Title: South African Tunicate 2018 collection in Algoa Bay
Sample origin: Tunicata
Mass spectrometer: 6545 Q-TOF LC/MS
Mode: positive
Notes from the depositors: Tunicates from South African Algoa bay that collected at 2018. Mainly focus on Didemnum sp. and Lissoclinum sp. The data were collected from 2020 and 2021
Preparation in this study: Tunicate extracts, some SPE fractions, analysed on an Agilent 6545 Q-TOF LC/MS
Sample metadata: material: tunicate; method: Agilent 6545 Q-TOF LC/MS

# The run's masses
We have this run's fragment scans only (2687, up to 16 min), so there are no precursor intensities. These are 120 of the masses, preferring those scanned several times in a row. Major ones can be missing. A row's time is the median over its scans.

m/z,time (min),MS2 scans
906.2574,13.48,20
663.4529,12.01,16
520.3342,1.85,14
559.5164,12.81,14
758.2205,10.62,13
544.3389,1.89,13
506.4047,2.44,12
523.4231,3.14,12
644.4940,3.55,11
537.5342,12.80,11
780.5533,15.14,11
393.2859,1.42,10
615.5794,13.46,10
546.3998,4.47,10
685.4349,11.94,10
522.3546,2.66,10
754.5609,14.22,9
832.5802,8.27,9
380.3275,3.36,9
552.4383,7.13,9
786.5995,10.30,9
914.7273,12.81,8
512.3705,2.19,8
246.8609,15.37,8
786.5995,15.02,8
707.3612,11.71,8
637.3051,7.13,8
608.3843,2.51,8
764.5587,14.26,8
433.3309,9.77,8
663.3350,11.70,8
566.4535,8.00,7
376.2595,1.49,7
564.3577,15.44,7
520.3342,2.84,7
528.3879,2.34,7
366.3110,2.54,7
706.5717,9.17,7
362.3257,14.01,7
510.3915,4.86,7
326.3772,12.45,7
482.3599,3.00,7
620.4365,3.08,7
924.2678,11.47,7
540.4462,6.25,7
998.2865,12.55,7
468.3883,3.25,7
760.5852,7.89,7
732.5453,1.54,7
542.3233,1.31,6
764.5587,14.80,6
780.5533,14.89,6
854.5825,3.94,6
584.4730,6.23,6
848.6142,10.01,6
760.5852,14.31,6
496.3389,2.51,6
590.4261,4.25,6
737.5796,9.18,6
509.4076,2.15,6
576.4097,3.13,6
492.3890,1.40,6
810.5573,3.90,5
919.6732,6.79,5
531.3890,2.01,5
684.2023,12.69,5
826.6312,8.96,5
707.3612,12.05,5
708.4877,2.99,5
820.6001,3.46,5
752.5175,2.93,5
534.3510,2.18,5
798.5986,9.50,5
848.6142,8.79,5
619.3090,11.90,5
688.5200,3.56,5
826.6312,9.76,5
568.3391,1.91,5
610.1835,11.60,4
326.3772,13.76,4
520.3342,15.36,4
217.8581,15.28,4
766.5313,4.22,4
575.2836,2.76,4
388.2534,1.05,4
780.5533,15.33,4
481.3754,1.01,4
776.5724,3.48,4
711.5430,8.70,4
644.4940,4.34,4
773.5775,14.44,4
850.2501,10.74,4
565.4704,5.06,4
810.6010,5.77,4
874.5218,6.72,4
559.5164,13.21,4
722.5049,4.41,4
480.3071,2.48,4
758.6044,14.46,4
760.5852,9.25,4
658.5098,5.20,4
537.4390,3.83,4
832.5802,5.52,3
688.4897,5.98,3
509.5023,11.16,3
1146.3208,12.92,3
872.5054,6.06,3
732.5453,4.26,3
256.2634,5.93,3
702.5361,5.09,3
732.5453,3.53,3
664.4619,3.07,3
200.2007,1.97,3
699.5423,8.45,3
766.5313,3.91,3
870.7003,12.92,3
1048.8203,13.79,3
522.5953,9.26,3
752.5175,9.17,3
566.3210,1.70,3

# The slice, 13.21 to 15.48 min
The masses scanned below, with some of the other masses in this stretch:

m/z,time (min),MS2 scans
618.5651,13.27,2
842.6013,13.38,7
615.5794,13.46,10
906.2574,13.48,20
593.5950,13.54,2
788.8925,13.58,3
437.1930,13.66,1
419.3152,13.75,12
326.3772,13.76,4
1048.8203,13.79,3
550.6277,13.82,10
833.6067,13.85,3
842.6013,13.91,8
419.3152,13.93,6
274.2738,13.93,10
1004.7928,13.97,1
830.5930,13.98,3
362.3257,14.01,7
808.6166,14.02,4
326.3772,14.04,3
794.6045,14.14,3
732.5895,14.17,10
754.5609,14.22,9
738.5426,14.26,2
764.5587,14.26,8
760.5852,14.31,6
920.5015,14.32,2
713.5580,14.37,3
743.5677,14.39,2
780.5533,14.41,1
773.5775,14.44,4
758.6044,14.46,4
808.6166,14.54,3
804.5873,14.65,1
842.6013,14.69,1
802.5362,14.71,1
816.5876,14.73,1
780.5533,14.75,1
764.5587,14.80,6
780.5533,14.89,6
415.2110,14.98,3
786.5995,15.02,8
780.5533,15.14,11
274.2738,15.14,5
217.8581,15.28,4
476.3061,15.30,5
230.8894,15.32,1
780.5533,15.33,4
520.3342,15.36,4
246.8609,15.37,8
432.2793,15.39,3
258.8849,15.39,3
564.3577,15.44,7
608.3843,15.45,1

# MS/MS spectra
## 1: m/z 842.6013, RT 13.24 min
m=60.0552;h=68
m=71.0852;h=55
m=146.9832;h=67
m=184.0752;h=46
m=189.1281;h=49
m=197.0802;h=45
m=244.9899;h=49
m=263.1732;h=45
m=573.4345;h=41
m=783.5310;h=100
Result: Tentatively the lipid PC O-40:6 (C48H86NO7P, [M+Na]+). Another ion of the same compound would help confirm this.

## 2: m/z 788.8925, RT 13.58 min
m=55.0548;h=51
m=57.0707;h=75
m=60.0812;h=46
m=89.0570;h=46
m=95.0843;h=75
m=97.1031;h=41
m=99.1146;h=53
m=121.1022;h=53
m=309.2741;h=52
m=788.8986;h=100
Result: Low-mass fragments fit 60.0812 C3H10N+, 57.0707 C4H9+, 55.0548 C4H7+.

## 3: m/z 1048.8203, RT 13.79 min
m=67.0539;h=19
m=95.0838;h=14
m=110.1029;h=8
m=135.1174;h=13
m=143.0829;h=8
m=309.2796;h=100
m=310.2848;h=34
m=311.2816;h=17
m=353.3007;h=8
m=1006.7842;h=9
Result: Low-mass fragments fit 135.1174 C10H15+, 67.0539 C5H7+.

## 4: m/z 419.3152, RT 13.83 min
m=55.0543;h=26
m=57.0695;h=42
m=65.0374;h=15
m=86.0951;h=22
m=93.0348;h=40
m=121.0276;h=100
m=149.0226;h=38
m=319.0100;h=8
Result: Low-mass fragments fit 57.0695 C4H9+, 55.0543 C4H7+.

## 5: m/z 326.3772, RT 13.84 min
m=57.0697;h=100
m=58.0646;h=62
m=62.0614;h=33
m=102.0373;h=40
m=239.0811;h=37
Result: Composition C22H48N+; not identified further. This scan alone may not settle the call.

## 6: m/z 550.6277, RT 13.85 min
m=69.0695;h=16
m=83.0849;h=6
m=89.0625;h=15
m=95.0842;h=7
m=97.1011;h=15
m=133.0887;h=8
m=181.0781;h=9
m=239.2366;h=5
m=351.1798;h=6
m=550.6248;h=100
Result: Tentative composition C38H80N+.

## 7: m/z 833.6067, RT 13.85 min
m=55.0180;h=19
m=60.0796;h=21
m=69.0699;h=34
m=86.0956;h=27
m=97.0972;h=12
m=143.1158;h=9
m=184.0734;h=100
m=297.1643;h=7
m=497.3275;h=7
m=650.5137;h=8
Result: Low-mass fragments fit 86.0956 C5H12N+, 69.0699 C5H9+, 55.0180 C3H3O+.

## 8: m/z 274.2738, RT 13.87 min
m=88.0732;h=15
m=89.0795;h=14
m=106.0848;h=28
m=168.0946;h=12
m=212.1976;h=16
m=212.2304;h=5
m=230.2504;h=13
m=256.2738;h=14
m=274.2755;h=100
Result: Tentative composition C16H36NO2+.

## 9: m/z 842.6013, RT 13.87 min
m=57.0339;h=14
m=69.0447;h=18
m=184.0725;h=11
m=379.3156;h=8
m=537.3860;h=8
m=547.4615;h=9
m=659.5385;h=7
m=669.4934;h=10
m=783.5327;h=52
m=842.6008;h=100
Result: Tentatively the lipid PC O-40:6 (C48H86NO7P, [M+Na]+). This scan alone may not settle the call.

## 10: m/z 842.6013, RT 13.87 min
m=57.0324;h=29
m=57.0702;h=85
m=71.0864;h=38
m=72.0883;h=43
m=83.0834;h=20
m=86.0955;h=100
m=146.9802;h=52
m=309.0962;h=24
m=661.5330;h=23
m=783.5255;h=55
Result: Tentatively the lipid PC O-40:6 (C48H86NO7P, [M+Na]+). This scan alone may not settle the call.

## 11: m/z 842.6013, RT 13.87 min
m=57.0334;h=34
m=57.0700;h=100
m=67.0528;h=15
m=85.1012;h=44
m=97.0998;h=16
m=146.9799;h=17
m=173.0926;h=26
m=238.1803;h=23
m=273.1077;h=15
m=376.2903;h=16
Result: Tentatively the lipid PC O-40:6 (C48H86NO7P, [M+Na]+). This scan alone may not settle the call.

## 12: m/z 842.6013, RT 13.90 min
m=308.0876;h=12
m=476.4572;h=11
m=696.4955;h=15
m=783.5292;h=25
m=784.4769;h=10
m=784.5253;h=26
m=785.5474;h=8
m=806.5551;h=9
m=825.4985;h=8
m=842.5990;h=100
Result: Tentatively the lipid PC O-40:6 (C48H86NO7P, [M+Na]+). This scan alone may not settle the call.

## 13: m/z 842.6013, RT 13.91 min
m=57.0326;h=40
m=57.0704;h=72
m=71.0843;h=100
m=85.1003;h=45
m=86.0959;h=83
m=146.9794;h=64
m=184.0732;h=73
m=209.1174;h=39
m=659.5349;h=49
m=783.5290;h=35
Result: Tentative composition C48H86NNaO7P+. This scan alone may not settle the call.

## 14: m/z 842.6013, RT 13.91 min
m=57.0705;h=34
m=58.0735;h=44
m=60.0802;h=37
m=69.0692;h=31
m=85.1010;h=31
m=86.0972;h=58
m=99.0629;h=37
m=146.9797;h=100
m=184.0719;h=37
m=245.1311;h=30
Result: Tentative composition C48H86NNaO7P+. This scan alone may not settle the call.

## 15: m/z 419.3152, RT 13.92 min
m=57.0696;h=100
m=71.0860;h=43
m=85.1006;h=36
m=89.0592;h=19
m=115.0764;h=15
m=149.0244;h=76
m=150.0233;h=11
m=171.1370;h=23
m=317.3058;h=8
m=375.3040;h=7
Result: Low-mass fragments fit 89.0592 C4H9O2+, 85.1006 C6H13+, 71.0860 C5H11+, 57.0696 C4H9+. Possible markers: 89.0592 (polyethylene glycol unit).

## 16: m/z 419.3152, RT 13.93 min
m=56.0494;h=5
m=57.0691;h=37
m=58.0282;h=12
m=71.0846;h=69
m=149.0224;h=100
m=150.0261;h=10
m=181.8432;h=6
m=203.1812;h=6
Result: Low-mass fragments fit 71.0846 C5H11+, 58.0282 C2H4NO+, 57.0691 C4H9+.

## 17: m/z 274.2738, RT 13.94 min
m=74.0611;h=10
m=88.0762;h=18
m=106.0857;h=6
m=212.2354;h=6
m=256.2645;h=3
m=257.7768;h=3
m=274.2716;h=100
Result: Low-mass fragments fit 106.0857 C4H12NO2+, 88.0762 C4H10NO+.

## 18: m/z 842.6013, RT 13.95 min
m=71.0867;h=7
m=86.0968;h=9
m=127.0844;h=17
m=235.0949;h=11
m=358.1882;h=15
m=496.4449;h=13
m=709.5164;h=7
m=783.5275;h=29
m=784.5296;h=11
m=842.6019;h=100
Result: Assigned ions: 783.5275 C45H77NaO7P+, 235.0949 C11H16NaO4+, 86.0968 C5H12N+. Probably PC O-40:6, C48H86NO7P, as [M+Na]+.

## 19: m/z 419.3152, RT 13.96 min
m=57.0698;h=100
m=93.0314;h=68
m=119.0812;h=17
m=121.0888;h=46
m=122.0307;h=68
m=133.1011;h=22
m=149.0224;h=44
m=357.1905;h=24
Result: Composition C26H43O4+; not identified further. This scan alone may not settle the call. Much of the strong signal is not assigned to this ion.

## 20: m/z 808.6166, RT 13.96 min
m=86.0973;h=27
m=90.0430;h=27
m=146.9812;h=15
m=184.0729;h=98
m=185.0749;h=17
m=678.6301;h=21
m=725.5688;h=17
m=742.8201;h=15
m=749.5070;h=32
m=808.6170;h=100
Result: Tentative composition C47H87NO7P+.

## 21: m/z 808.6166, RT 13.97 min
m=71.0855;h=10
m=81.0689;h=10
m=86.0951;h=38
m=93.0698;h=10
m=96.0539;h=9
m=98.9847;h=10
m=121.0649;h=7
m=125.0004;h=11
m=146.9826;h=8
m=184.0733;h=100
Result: Fragment formulas: 125.0004 C2H6O4P+, 121.0649 C8H9O+, 98.9847 H4O4P+, 93.0698 C7H9+, 81.0689 C6H9+, 71.0855 C5H11+. Tentative composition C47H87NO7P+.

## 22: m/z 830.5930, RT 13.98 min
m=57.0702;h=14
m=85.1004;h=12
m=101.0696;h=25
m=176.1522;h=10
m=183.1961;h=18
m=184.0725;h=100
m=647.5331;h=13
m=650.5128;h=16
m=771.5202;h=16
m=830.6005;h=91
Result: Neutral losses: C3H9N to 771.5202. Low-mass fragments fit 85.1004 C6H13+, 57.0702 C4H9+.

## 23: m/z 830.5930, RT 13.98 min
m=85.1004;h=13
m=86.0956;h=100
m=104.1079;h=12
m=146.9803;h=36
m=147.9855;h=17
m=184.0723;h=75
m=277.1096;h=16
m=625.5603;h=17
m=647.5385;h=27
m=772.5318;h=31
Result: Tentative composition C45H85NO10P+.

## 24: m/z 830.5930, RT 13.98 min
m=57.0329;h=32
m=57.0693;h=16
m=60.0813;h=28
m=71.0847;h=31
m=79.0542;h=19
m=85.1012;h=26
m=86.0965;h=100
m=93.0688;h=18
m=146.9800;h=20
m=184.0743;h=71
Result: Tentative composition C45H85NO10P+.

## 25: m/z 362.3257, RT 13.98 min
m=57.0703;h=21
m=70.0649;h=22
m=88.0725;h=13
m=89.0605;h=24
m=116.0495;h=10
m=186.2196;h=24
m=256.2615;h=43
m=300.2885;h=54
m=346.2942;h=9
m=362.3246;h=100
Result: Fragment formulas: 346.2942 C19H40NO4+, 300.2885 C18H38NO2+, 70.0649 C4H8N+, 57.0703 C4H9+. Tentative composition C20H44NO4+.
Structure candidates for C20H43NO4 [M+H]+, most likely first:
- CCCCCCCCCCCCN(CCOCCO)CCOCCO 38%
- something else 62%

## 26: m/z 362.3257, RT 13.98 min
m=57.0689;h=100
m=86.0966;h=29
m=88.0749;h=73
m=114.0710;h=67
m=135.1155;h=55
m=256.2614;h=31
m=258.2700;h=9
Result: Tentative composition C20H44NO4+.

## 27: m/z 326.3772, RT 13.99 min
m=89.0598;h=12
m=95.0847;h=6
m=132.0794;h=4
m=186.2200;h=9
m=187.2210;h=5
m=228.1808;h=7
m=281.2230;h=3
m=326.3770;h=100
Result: Tentative composition C22H48N+.

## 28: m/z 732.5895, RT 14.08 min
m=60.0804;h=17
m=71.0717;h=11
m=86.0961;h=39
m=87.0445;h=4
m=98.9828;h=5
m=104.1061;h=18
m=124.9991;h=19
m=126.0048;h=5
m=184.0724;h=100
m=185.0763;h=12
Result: [M+H]+ of PC O-33:1, C41H82NO7P (rule-based lipid annotation). Only the total of carbons and double bonds is known.

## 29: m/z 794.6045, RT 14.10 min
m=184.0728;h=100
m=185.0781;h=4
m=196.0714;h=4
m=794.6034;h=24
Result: Level 3: PC O-38:5 | C46H84NO7P | [M+H]+.

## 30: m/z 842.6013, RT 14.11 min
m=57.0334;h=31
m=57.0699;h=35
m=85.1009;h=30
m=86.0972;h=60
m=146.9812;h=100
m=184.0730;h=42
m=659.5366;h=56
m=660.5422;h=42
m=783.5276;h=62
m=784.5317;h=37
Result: Fragment formulas: 783.5276 C45H77NaO7P+, 146.9812 C2H5NaO4P+. Ion C48H86NNaO7P+, likely [M+Na]+ of C48H86NO7P; structure open. Class: Glycerophospholipids.

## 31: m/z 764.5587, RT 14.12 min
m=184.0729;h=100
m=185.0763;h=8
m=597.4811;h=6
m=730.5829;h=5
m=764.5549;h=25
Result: ether phosphatidylcholine; PC O-36:6; C44H78NO7P; [M+H]+. Sum composition; the individual chains are not resolved.

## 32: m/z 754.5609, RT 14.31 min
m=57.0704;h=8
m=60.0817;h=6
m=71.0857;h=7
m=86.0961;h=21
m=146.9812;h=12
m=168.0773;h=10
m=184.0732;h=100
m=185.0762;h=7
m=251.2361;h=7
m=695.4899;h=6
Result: Low-mass fragments fit 86.0961 C5H12N+, 71.0857 C5H11+, 57.0704 C4H9+.

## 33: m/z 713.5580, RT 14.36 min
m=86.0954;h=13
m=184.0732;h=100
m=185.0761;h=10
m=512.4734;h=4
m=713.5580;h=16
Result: Tentative composition C40H78N2O6P+. This scan alone may not settle the call.

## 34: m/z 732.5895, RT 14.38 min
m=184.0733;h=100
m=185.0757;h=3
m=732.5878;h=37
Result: Ion C41H83NO7P+, likely [M+H]+ of C41H82NO7P; structure open. Class: Glycerophospholipids.

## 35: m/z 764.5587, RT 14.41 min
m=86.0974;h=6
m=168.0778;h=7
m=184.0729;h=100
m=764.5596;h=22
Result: [M+H]+ of PC O-36:6, C44H78NO7P (rule-based lipid annotation).

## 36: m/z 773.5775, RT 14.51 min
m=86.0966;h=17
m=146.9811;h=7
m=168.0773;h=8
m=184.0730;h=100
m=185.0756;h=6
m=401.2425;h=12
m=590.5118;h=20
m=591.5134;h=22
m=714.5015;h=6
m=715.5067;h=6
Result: Tentative composition C40H83N2NaO8P+. This scan alone may not settle the call.

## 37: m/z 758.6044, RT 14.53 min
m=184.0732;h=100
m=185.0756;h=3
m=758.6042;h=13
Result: Tentative composition C43H85NO7P+. Class: Glycerophospholipids.

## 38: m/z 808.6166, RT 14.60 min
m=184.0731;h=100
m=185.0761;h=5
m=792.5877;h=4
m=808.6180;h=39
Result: Tentative composition C47H85NO7P+.

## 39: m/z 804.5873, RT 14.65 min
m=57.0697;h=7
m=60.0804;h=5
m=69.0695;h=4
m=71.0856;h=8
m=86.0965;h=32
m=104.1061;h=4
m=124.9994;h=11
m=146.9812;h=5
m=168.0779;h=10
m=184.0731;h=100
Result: Tentative composition C45H84NNaO7P+. Another ion of the same compound would help confirm this.

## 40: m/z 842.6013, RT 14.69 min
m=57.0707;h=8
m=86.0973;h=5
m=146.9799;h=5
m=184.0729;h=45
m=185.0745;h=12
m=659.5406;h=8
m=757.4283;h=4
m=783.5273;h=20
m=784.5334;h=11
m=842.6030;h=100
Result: Composition C45H90KNO8P+; not identified further. Another ion of the same compound would help confirm this.

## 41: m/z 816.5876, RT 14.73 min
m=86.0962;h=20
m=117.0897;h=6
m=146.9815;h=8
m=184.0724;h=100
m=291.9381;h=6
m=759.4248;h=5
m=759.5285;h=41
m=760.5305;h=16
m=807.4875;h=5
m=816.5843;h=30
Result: Composition C46H84NNaO7P+; not identified further. Class: Glycerophospholipids. Another ion of the same compound would help confirm this.

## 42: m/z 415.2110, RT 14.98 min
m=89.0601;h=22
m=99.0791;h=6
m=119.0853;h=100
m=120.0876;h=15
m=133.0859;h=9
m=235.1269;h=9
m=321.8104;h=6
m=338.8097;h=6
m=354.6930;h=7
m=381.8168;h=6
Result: Ion C24H31O6+, likely [M+H]+ of C24H30O6; structure open.

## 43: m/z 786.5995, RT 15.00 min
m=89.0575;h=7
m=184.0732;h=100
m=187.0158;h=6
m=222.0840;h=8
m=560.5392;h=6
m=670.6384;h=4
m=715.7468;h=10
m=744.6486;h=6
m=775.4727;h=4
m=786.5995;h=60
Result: Lipid: PC 36:2 (C44H84NO8P, [M+H]+).

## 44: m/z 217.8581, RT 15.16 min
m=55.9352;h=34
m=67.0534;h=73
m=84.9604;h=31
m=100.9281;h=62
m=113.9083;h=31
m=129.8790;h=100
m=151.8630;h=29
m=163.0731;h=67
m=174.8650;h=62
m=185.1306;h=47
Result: Reads as inorganic or metal-containing ion.

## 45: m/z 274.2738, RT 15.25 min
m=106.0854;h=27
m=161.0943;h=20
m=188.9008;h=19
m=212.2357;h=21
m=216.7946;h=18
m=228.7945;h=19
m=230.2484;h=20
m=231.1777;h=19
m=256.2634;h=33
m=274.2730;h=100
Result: Ion C16H36NO2+, likely [M+H]+ of C16H35NO2; structure open.

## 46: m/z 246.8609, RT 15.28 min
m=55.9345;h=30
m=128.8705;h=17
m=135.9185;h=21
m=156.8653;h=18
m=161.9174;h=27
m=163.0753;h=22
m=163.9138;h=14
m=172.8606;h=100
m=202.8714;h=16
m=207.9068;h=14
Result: Reads as inorganic or metal-containing ion.

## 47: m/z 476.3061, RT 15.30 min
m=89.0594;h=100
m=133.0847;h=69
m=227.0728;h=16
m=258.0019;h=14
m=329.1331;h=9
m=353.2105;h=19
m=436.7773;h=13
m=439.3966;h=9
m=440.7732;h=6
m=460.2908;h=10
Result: Likely decaethylene glycol, OCCOCCOCCOCCOCCOCCOCCOCCOCCOCCO (C20H42O11, [M+NH4]+).

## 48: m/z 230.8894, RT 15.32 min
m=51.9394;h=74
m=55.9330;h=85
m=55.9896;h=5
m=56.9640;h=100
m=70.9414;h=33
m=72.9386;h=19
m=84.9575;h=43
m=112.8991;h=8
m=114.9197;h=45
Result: Reads as inorganic or metal-containing ion.

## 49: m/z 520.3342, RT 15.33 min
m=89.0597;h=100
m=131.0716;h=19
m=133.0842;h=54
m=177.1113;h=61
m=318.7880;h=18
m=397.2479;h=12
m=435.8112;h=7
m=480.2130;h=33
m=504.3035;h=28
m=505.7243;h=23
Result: Fragment formulas: 504.3035 C21H46NO12+, 177.1113 C8H17O4+, 89.0597 C4H9O2+. Composition C22H50NO12+; not identified further. Class: Organooxygen compounds.

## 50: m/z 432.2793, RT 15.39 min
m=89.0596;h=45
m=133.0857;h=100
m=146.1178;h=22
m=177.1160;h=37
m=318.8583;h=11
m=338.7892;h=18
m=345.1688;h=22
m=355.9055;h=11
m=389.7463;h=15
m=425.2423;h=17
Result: Tentative composition C18H42NO10+. This scan alone may not settle the call.

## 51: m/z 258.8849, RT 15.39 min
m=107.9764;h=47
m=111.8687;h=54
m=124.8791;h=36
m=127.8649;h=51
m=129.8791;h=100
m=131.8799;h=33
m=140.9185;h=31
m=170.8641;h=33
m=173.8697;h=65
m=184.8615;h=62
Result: Reads as inorganic or metal-containing ion.

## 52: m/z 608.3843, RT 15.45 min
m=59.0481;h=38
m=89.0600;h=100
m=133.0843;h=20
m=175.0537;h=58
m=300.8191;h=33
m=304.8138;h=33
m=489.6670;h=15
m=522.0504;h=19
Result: Likely HO-PEG13-OH, OCCOCCOCCOCCOCCOCCOCCOCCOCCOCCOCCOCCOCCO (C26H54O14, [M+NH4]+).

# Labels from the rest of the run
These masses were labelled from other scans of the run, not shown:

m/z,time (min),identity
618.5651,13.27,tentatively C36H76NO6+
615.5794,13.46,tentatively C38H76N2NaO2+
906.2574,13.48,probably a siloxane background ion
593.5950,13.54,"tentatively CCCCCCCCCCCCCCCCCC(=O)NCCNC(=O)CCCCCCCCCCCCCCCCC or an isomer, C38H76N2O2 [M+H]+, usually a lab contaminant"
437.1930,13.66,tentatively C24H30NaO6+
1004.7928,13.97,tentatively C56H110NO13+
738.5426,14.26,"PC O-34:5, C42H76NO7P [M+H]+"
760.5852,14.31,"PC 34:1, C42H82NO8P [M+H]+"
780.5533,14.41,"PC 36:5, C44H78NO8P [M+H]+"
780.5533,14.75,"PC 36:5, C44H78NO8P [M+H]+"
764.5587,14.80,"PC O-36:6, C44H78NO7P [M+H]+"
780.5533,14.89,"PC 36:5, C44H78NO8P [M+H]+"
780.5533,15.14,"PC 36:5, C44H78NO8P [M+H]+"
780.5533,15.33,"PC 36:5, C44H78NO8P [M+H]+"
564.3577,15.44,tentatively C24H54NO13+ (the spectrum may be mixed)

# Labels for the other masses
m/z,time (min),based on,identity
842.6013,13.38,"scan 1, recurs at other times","tentatively PC O-40:6, C48H86NO7P [M+Na]+ (perhaps background, or a peak's tail)"
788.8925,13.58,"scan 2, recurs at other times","unlabelled (perhaps background, or a peak's tail)"
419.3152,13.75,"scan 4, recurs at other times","unlabelled (perhaps background, or a peak's tail)"
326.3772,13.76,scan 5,probably C22H48N+
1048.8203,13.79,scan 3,unlabelled
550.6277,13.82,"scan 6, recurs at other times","tentatively C38H80N+ (perhaps background, or a peak's tail)"
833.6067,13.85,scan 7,unlabelled
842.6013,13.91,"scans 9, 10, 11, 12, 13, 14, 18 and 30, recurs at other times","likely PC O-40:6, C48H86NO7P [M+Na]+ (perhaps background, or a peak's tail)"
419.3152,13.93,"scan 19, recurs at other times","probably C26H43O4+ (the spectrum may be mixed) (perhaps background, or a peak's tail)"
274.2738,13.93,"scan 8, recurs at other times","tentatively C16H36NO2+ (perhaps background, or a peak's tail)"
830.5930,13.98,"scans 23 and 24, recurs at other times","tentatively C45H85NO10P+ (perhaps background, or a peak's tail)"
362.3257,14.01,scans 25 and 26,tentatively C20H44NO4+
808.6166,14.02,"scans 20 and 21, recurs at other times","tentatively C47H87NO7P+ (perhaps background, or a peak's tail)"
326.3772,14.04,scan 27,tentatively C22H48N+
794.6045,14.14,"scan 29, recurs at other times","PC O-38:5, C46H84NO7P [M+H]+ (perhaps background, or a peak's tail)"
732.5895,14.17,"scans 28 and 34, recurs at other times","PC O-33:1, C41H82NO7P [M+H]+ (perhaps background, or a peak's tail)"
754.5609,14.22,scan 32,unlabelled
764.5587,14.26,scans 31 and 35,"PC O-36:6, C44H78NO7P [M+H]+"
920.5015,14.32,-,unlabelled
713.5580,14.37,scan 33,tentatively C40H78N2O6P+
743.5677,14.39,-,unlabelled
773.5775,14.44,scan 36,tentatively C40H83N2NaO8P+
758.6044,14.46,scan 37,tentatively C43H85NO7P+
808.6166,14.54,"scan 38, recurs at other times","perhaps an isotope peak of C47H85NO7P+ (perhaps background, or a peak's tail)"
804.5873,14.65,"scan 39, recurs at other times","tentatively C45H84NNaO7P+ (perhaps background, or a peak's tail)"
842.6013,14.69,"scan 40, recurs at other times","probably C45H90KNO8P+ (perhaps background, or a peak's tail)"
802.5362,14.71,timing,probably [M+Na]+ of the molecule that gives 780.5533 (PC 36:5)
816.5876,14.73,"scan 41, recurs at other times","probably C46H84NNaO7P+ (perhaps background, or a peak's tail)"
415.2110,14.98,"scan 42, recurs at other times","probably C24H30O6 [M+H]+ (perhaps background, or a peak's tail)"
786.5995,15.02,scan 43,"PC 36:2, C44H84NO8P [M+H]+"
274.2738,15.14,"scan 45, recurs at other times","probably C16H35NO2 [M+H]+ (perhaps background, or a peak's tail)"
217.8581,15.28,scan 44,probably an inorganic or metal-containing ion
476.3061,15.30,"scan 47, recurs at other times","likely decaethylene glycol, C20H42O11 [M+NH4]+, usually a lab contaminant (perhaps background, or a peak's tail)"
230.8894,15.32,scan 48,probably an inorganic or metal-containing ion
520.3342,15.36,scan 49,C22H50NO12+
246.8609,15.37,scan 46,probably an inorganic or metal-containing ion
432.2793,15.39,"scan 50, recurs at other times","tentatively C18H42NO10+ (perhaps background, or a peak's tail)"
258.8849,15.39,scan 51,probably an inorganic or metal-containing ion
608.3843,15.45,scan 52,"likely HO-PEG13-OH, C26H54O14 [M+NH4]+, usually a lab contaminant"

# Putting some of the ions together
- At 14.75 min, 2 masses probably come from one molecule, PC 36:5 (C44H78NO8P): 780.5533 [M+H]+ and 802.5362 [M+Na]+.